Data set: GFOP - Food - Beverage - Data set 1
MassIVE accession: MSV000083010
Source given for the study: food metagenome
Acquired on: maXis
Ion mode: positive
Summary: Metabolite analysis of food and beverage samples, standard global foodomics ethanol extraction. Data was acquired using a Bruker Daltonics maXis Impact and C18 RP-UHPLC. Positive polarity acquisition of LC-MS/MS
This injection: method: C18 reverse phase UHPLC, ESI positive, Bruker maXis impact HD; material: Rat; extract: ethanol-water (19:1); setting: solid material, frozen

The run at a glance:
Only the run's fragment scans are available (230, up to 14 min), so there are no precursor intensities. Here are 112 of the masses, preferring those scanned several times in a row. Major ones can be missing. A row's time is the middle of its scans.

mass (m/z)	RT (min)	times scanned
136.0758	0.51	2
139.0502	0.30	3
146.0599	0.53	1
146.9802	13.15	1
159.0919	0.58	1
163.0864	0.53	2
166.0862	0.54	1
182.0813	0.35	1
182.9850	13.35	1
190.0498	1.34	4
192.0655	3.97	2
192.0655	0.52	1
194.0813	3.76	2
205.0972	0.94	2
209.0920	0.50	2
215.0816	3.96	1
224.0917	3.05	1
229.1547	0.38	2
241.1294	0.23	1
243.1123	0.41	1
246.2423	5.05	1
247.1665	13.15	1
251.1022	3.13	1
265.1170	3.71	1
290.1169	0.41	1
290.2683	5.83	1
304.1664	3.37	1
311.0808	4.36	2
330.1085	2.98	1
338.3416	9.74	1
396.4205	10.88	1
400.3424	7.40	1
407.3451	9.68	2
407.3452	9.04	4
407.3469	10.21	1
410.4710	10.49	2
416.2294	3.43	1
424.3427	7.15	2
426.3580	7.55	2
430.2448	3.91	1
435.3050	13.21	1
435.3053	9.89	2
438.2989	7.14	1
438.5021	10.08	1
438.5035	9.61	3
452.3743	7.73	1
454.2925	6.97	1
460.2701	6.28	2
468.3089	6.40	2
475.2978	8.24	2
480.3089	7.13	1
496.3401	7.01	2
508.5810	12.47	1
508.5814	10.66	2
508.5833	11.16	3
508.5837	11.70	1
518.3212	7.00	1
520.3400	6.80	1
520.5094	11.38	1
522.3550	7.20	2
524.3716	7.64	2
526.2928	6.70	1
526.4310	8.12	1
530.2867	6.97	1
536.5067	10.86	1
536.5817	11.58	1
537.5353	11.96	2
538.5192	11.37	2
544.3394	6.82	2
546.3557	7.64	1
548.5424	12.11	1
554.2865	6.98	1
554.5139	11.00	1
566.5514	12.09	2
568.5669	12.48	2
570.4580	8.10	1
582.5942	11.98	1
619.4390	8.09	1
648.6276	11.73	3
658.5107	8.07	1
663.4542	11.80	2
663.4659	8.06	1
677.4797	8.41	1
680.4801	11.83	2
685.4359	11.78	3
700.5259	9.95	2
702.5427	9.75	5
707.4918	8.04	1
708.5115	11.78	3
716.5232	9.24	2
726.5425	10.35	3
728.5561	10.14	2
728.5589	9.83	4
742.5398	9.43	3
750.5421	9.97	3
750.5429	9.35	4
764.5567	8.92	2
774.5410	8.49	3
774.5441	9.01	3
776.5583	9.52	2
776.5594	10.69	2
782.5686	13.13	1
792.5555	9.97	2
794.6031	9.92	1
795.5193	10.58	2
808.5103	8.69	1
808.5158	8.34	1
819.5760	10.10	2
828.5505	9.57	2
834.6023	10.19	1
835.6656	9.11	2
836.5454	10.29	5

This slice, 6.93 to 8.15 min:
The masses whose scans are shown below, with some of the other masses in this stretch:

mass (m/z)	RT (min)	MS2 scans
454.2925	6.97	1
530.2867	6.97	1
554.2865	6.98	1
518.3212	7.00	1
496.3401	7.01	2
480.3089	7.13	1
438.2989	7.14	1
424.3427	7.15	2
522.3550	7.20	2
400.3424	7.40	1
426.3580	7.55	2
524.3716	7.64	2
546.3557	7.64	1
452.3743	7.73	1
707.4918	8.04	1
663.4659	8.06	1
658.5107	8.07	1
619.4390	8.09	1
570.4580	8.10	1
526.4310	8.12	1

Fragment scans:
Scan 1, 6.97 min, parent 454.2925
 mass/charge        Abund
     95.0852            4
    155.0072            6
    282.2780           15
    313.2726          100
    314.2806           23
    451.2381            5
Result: Lipid: LPE 16:0 (C21H44NO7P, [M+H]+). Branching and the place of the chain on the backbone are not determined.
Peaks:
95.0852: C7H11+

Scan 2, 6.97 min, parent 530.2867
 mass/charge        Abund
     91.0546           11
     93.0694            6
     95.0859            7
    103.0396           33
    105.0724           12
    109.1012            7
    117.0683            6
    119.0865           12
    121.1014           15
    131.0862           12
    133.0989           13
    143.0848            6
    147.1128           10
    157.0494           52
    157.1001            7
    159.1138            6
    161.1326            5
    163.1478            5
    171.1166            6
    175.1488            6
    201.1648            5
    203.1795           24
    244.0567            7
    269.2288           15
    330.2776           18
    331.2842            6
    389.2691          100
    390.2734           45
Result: Composition C26H45NO8P+; not identified further. (p = 0.98).
Peaks:
91.0546: C7H7+
93.0694: C7H9+
95.0859: C7H11+
103.0396: C4H7O3+
109.1012: C8H13+
119.0865: C9H11+
121.1014: C9H13+
131.0862: C10H11+
143.0848: C11H11+
157.0494: C7H9O4+
161.1326: C12H17+
163.1478: C12H19+
171.1166: C13H15+
175.1488: C13H19+
201.1648: C15H21+
203.1795: C15H23+
331.2842: C19H39O4+
389.2691: C24H37O4+

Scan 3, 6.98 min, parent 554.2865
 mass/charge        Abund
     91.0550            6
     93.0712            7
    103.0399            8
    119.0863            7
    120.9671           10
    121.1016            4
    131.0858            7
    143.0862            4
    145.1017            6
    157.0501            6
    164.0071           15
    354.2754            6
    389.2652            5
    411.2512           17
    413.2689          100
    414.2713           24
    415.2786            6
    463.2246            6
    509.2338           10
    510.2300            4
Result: Neutral losses: C2H8NO4P to 413.2689. Small ions: 157.0501 C7H9O4+, 145.1017 C11H13+, 131.0858 C10H11+, 119.0863 C9H11+, 91.0550 C7H7+. Formula: undetermined. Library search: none.

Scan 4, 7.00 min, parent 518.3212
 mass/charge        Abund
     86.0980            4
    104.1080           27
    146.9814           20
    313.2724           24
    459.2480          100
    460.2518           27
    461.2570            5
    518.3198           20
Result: [M+Na]+ of LPC 16:0, C24H50NO7P. (p = 0.96).
Peaks:
104.1080: C5H14NO+
146.9814: C2H5NaO4P+
459.2480: C21H41NaO7P+ (loss of C3H9N)
518.3198: C24H50NNaO7P+ (precursor)

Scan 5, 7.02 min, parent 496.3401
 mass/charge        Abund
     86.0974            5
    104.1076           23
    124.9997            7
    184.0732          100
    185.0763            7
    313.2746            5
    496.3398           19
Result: Appears at about the same time as scan 4, and the two masses fit one molecule, C24H50NO7P, as [M+Na]+ there and [M+H]+ here. LPC 16:0, C24H50NO7P, [M+H]+; lysophosphatidylcholine by its class-specific fragments.
Peaks:
86.0974: C5H12N+
104.1076: C5H14NO+
124.9997: C2H6O4P+
184.0732: C5H15NO4P+
313.2746: C19H37O3+
496.3398: C24H51NO7P+ (precursor)

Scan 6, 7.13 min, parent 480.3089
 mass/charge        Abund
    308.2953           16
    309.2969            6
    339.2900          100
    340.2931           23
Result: Fragments are those of a lysophosphatidylethanolamine. Mass fits LPE 18:1, C23H46NO7P, as [M+H]+.
Peaks:
308.2953: C20H38NO+
339.2900: C21H39O3+

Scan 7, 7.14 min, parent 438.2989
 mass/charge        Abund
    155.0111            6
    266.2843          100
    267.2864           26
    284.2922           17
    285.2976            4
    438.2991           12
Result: C21H45NO6P+; most likely C21H44NO6P as [M+H]+. No structure assigned. (p = 0.98).
Peaks:
155.0111: C3H8O5P+
266.2843: C18H36N+
438.2991: C21H45NO6P+ (precursor)

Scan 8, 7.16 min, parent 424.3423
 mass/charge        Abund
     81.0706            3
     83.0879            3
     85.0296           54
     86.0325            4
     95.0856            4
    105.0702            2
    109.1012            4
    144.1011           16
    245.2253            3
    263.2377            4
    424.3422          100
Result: [M+H]+ of CAR 18:2, C25H45NO4 (rule-based lipid annotation).
Peaks:
81.0706: C6H9+
95.0856: C7H11+
105.0702: C8H9+
109.1012: C8H13+
263.2377: C18H31O+
424.3422: C25H46NO4+ (precursor)

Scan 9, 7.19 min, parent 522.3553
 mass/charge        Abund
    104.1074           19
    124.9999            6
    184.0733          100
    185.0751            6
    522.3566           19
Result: Fragments are those of a lysophosphatidylcholine. Mass fits LPC 18:1, C26H52NO7P, as [M+H]+. The chain is known only by its carbons and double bonds.
Peaks:
104.1074: C5H14NO+
124.9999: C2H6O4P+
184.0733: C5H15NO4P+
522.3566: C26H53NO7P+ (precursor)

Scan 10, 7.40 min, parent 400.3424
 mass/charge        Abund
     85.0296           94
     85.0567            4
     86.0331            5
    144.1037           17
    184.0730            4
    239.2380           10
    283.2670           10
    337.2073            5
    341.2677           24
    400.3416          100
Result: Composition C23H46NO4+; not identified further. This scan alone may not settle the call.

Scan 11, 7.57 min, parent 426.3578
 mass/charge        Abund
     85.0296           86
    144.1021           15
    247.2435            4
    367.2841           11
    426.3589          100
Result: Composition C25H48NO4+; not identified further. This scan alone may not settle the call. (p = 0.97).
Peaks:
85.0296: C4H5O2+
144.1021: C7H14NO2+
367.2841: C22H39O4+ (loss of C3H9N)
426.3589: C25H48NO4+ (precursor)

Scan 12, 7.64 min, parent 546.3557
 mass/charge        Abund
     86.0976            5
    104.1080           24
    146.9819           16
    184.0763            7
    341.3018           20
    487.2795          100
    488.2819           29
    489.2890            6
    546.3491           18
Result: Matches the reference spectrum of LPC 18:0: C26H54NO7P, ion [M+Na]+.
Peaks:
104.1080: C5H14NO+
146.9819: C2H5NaO4P+
487.2795: C23H45NaO7P+ (loss of C3H9N)
546.3491: C26H54NNaO7P+ (precursor)

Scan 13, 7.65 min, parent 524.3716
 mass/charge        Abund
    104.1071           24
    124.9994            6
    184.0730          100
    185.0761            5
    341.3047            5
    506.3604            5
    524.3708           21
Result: [M+H]+ of LPC 18:0, C26H54NO7P (rule-based lipid annotation).
Peaks:
104.1071: C5H14NO+
124.9994: C2H6O4P+
184.0730: C5H15NO4P+
341.3047: C21H41O3+
506.3604: C26H53NO6P+ (loss of H2O)
524.3708: C26H55NO7P+ (precursor)

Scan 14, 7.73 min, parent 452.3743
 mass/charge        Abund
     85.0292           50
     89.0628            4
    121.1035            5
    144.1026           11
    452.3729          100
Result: Composition C27H50NO4+; not identified further. (p = 0.99).
Peaks:
85.0292: C4H5O2+
144.1026: C7H14NO2+
452.3729: C27H50NO4+ (precursor)

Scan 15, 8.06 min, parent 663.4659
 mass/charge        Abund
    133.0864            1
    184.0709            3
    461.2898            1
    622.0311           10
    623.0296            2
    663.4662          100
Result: Ion formula probably C33H68NaO11+. Another ion of the same compound would help confirm this.

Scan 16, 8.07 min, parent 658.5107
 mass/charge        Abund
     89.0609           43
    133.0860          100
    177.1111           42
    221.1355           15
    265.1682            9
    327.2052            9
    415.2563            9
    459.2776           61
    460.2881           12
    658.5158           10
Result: C33H72NO11+; most likely C33H68O11 as [M+NH4]+. No structure assigned. This scan alone may not settle the call. (p = 0.70).
Peaks:
89.0609: C4H9O2+
133.0860: C6H13O3+
415.2563: C18H39O10+
658.5158: C33H72NO11+ (precursor)
Ranked candidates for C33H68O11 [M+NH4]+:
CCCCCCCCCCCC(C)OCCOCCOCCOCCOCCOCCOCCOCCOCCOCCO, p=0.13
C13-Alcohol-10-ethoxylate, CCCCCCCCCCCCCOCCOCCOCCOCCOCCOCCOCCOCCOCCOCCO, p=0.08
not listed, p=0.79

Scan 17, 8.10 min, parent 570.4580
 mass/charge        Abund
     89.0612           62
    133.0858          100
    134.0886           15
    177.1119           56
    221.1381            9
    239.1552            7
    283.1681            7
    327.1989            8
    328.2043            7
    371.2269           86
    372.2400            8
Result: C29H64NO9+; most likely C29H60O9 as [M+NH4]+. No structure assigned. (p = 0.93).
Peaks:
133.0858: C6H13O3+
177.1119: C8H17O4+
221.1381: C10H21O5+
371.2269: C16H35O9+
Ranked candidates for C29H60O9 [M+NH4]+:
CCCCCCCCCCCC(C)OCCOCCOCCOCCOCCOCCOCCOCCO, p=0.26
CCCCCCCCCCCCCOCCOCCOCCOCCOCCOCCOCCOCCO, p=0.14
CCCCCCCCCCC(CC)OCCOCCOCCOCCOCCOCCOCCOCCO (in silico), p=0.04
CCCCCCC(CCCCCC)OCCOCCOCCOCCOCCOCCOCCOCCO (in silico), p=0.03
not listed, p=0.53

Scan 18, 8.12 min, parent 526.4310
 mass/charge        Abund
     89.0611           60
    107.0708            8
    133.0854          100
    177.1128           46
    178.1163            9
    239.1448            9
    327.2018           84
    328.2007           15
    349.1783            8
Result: C27H60NO8+; most likely C27H56O8 as [M+NH4]+. No structure assigned. This scan alone may not settle the call. (p = 0.73).
Peaks:
107.0708: C4H11O3+
327.2018: C14H31O8+
Ranked candidates for C27H56O8 [M+NH4]+:
CCCCCCCCCCCCCOCCOCCOCCOCCOCCOCCOCCO, p=0.13
CC(C)CCCCCCCCCCOCCOCCOCCOCCOCCOCCOCCO, p=0.11
not listed, p=0.76

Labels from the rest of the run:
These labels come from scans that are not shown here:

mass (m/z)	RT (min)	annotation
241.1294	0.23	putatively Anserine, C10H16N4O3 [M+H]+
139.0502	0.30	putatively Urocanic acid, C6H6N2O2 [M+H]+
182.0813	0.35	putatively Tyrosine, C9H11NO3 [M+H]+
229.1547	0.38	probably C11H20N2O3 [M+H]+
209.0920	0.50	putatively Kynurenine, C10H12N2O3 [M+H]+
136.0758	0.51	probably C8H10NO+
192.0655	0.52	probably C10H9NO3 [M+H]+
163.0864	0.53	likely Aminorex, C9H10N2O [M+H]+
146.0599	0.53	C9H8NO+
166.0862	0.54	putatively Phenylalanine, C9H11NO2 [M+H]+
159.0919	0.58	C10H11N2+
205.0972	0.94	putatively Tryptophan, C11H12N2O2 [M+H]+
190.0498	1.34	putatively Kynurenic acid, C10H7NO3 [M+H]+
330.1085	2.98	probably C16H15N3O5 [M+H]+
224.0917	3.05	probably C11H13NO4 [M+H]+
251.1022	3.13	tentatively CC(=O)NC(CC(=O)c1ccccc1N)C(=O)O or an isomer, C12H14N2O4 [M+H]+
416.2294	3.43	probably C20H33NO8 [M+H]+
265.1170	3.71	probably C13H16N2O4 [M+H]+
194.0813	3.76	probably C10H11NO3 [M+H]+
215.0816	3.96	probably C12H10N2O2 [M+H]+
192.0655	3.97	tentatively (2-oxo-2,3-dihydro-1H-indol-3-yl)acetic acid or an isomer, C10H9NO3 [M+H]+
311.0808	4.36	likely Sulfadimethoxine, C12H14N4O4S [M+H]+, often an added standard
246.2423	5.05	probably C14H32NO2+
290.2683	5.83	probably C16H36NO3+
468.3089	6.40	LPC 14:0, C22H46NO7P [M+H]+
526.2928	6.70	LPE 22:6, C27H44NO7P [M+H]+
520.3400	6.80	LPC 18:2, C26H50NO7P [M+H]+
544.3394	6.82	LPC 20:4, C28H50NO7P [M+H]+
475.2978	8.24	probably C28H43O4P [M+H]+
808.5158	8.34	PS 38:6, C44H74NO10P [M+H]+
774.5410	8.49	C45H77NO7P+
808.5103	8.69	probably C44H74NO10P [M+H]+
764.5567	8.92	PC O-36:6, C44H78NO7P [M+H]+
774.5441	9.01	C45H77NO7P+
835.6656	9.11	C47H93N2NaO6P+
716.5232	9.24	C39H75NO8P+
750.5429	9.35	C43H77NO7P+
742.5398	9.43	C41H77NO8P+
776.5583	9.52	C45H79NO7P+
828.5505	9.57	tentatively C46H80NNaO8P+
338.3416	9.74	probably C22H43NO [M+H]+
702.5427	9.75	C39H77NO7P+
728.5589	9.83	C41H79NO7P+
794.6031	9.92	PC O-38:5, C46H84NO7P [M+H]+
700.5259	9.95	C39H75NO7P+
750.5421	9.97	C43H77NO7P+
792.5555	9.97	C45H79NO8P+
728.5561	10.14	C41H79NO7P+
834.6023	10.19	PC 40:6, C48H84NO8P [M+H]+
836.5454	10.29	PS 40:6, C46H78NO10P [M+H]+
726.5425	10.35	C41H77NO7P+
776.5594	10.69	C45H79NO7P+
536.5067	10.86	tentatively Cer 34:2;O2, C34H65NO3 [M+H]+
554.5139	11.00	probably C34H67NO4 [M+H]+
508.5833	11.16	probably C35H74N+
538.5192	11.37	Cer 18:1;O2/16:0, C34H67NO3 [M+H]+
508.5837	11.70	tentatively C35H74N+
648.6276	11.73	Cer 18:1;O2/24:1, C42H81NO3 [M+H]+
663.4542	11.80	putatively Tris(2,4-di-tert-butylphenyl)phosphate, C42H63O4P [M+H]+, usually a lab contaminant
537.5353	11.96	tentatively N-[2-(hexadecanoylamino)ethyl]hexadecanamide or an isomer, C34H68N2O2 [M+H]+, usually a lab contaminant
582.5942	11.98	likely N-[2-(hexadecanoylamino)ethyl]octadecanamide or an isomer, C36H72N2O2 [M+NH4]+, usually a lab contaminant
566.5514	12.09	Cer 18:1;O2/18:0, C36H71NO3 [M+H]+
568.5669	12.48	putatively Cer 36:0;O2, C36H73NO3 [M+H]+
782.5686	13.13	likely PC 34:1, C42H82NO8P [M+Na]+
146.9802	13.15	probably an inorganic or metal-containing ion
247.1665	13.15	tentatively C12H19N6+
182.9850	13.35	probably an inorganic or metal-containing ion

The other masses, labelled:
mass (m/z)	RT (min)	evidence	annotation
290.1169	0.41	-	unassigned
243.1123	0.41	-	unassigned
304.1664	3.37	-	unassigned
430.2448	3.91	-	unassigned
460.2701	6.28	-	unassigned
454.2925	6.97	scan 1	LPE 16:0, C21H44NO7P [M+H]+
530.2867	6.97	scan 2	C26H45NO8P+
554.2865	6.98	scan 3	unassigned
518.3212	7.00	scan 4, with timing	probably [M+Na]+ of the molecule that gives 496.3401 (LPC 16:0)
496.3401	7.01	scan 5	LPC 16:0, C24H50NO7P [M+H]+
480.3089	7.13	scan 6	LPE 18:1, C23H46NO7P [M+H]+
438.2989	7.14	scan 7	probably C21H44NO6P [M+H]+
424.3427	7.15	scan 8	CAR 18:2, C25H45NO4 [M+H]+
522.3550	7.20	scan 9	LPC 18:1, C26H52NO7P [M+H]+
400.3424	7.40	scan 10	probably C23H46NO4+
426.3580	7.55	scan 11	probably C25H48NO4+
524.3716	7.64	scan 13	LPC 18:0, C26H54NO7P [M+H]+
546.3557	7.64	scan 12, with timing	probably [M+Na]+ of the molecule that gives 524.3716 (LPC 18:0)
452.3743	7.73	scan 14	C27H50NO4+
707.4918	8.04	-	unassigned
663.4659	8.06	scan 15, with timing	probably [M+Na]+ of the molecule that gives 658.5107 (C33H68O11)
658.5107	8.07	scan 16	probably C33H68O11 [M+NH4]+
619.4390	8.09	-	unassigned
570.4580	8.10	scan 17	probably C29H60O9 [M+NH4]+
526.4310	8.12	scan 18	probably C27H56O8 [M+NH4]+
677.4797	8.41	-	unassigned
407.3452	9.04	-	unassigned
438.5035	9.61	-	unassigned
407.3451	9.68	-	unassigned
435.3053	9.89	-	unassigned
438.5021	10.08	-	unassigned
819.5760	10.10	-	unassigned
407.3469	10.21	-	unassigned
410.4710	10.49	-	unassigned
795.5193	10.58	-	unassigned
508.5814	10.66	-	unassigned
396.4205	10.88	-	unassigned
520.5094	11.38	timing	probably [M+H-H2O]+ of the molecule that gives 538.5192 (Cer 18:1;O2/16:0)
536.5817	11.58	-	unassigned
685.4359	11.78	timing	probably [M+Na]+ of the molecule that gives 663.4542 (putatively Tris(2,4-di-tert-butylphenyl)phosphate), usually a lab contaminant
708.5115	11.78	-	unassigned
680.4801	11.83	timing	probably [M+NH4]+ of the molecule that gives 663.4542 (putatively Tris(2,4-di-tert-butylphenyl)phosphate), usually a lab contaminant
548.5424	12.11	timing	probably [M+H-H2O]+ of the molecule that gives 566.5514 (Cer 18:1;O2/18:0)
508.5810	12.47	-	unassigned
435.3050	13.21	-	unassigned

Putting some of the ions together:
- At 7.01 min, 2 masses probably come from one molecule, LPC 16:0 (C24H50NO7P): 496.3401 [M+H]+ and 518.3212 [M+Na]+.
- At 7.64 min, 2 masses probably come from one molecule, LPC 18:0 (C26H54NO7P): 524.3716 [M+H]+ and 546.3557 [M+Na]+.
- At 8.07 min, 2 masses probably come from one molecule, C33H68O11: 658.5107 [M+NH4]+ and 663.4659 [M+Na]+.
- At 11.37 min, 2 masses probably come from one molecule, Cer 18:1;O2/16:0 (C34H67NO3): 538.5192 [M+H]+ and 520.5094 [M+H-H2O]+.
- At 11.80 min, 3 masses probably come from one molecule, putatively Tris(2,4-di-tert-butylphenyl)phosphate (C42H63O4P), usually a lab contaminant: 663.4542 [M+H]+, 685.4359 [M+Na]+ and 680.4801 [M+NH4]+.
- At 12.09 min, 2 masses probably come from one molecule, Cer 18:1;O2/18:0 (C36H71NO3): 566.5514 [M+H]+ and 548.5424 [M+H-H2O]+.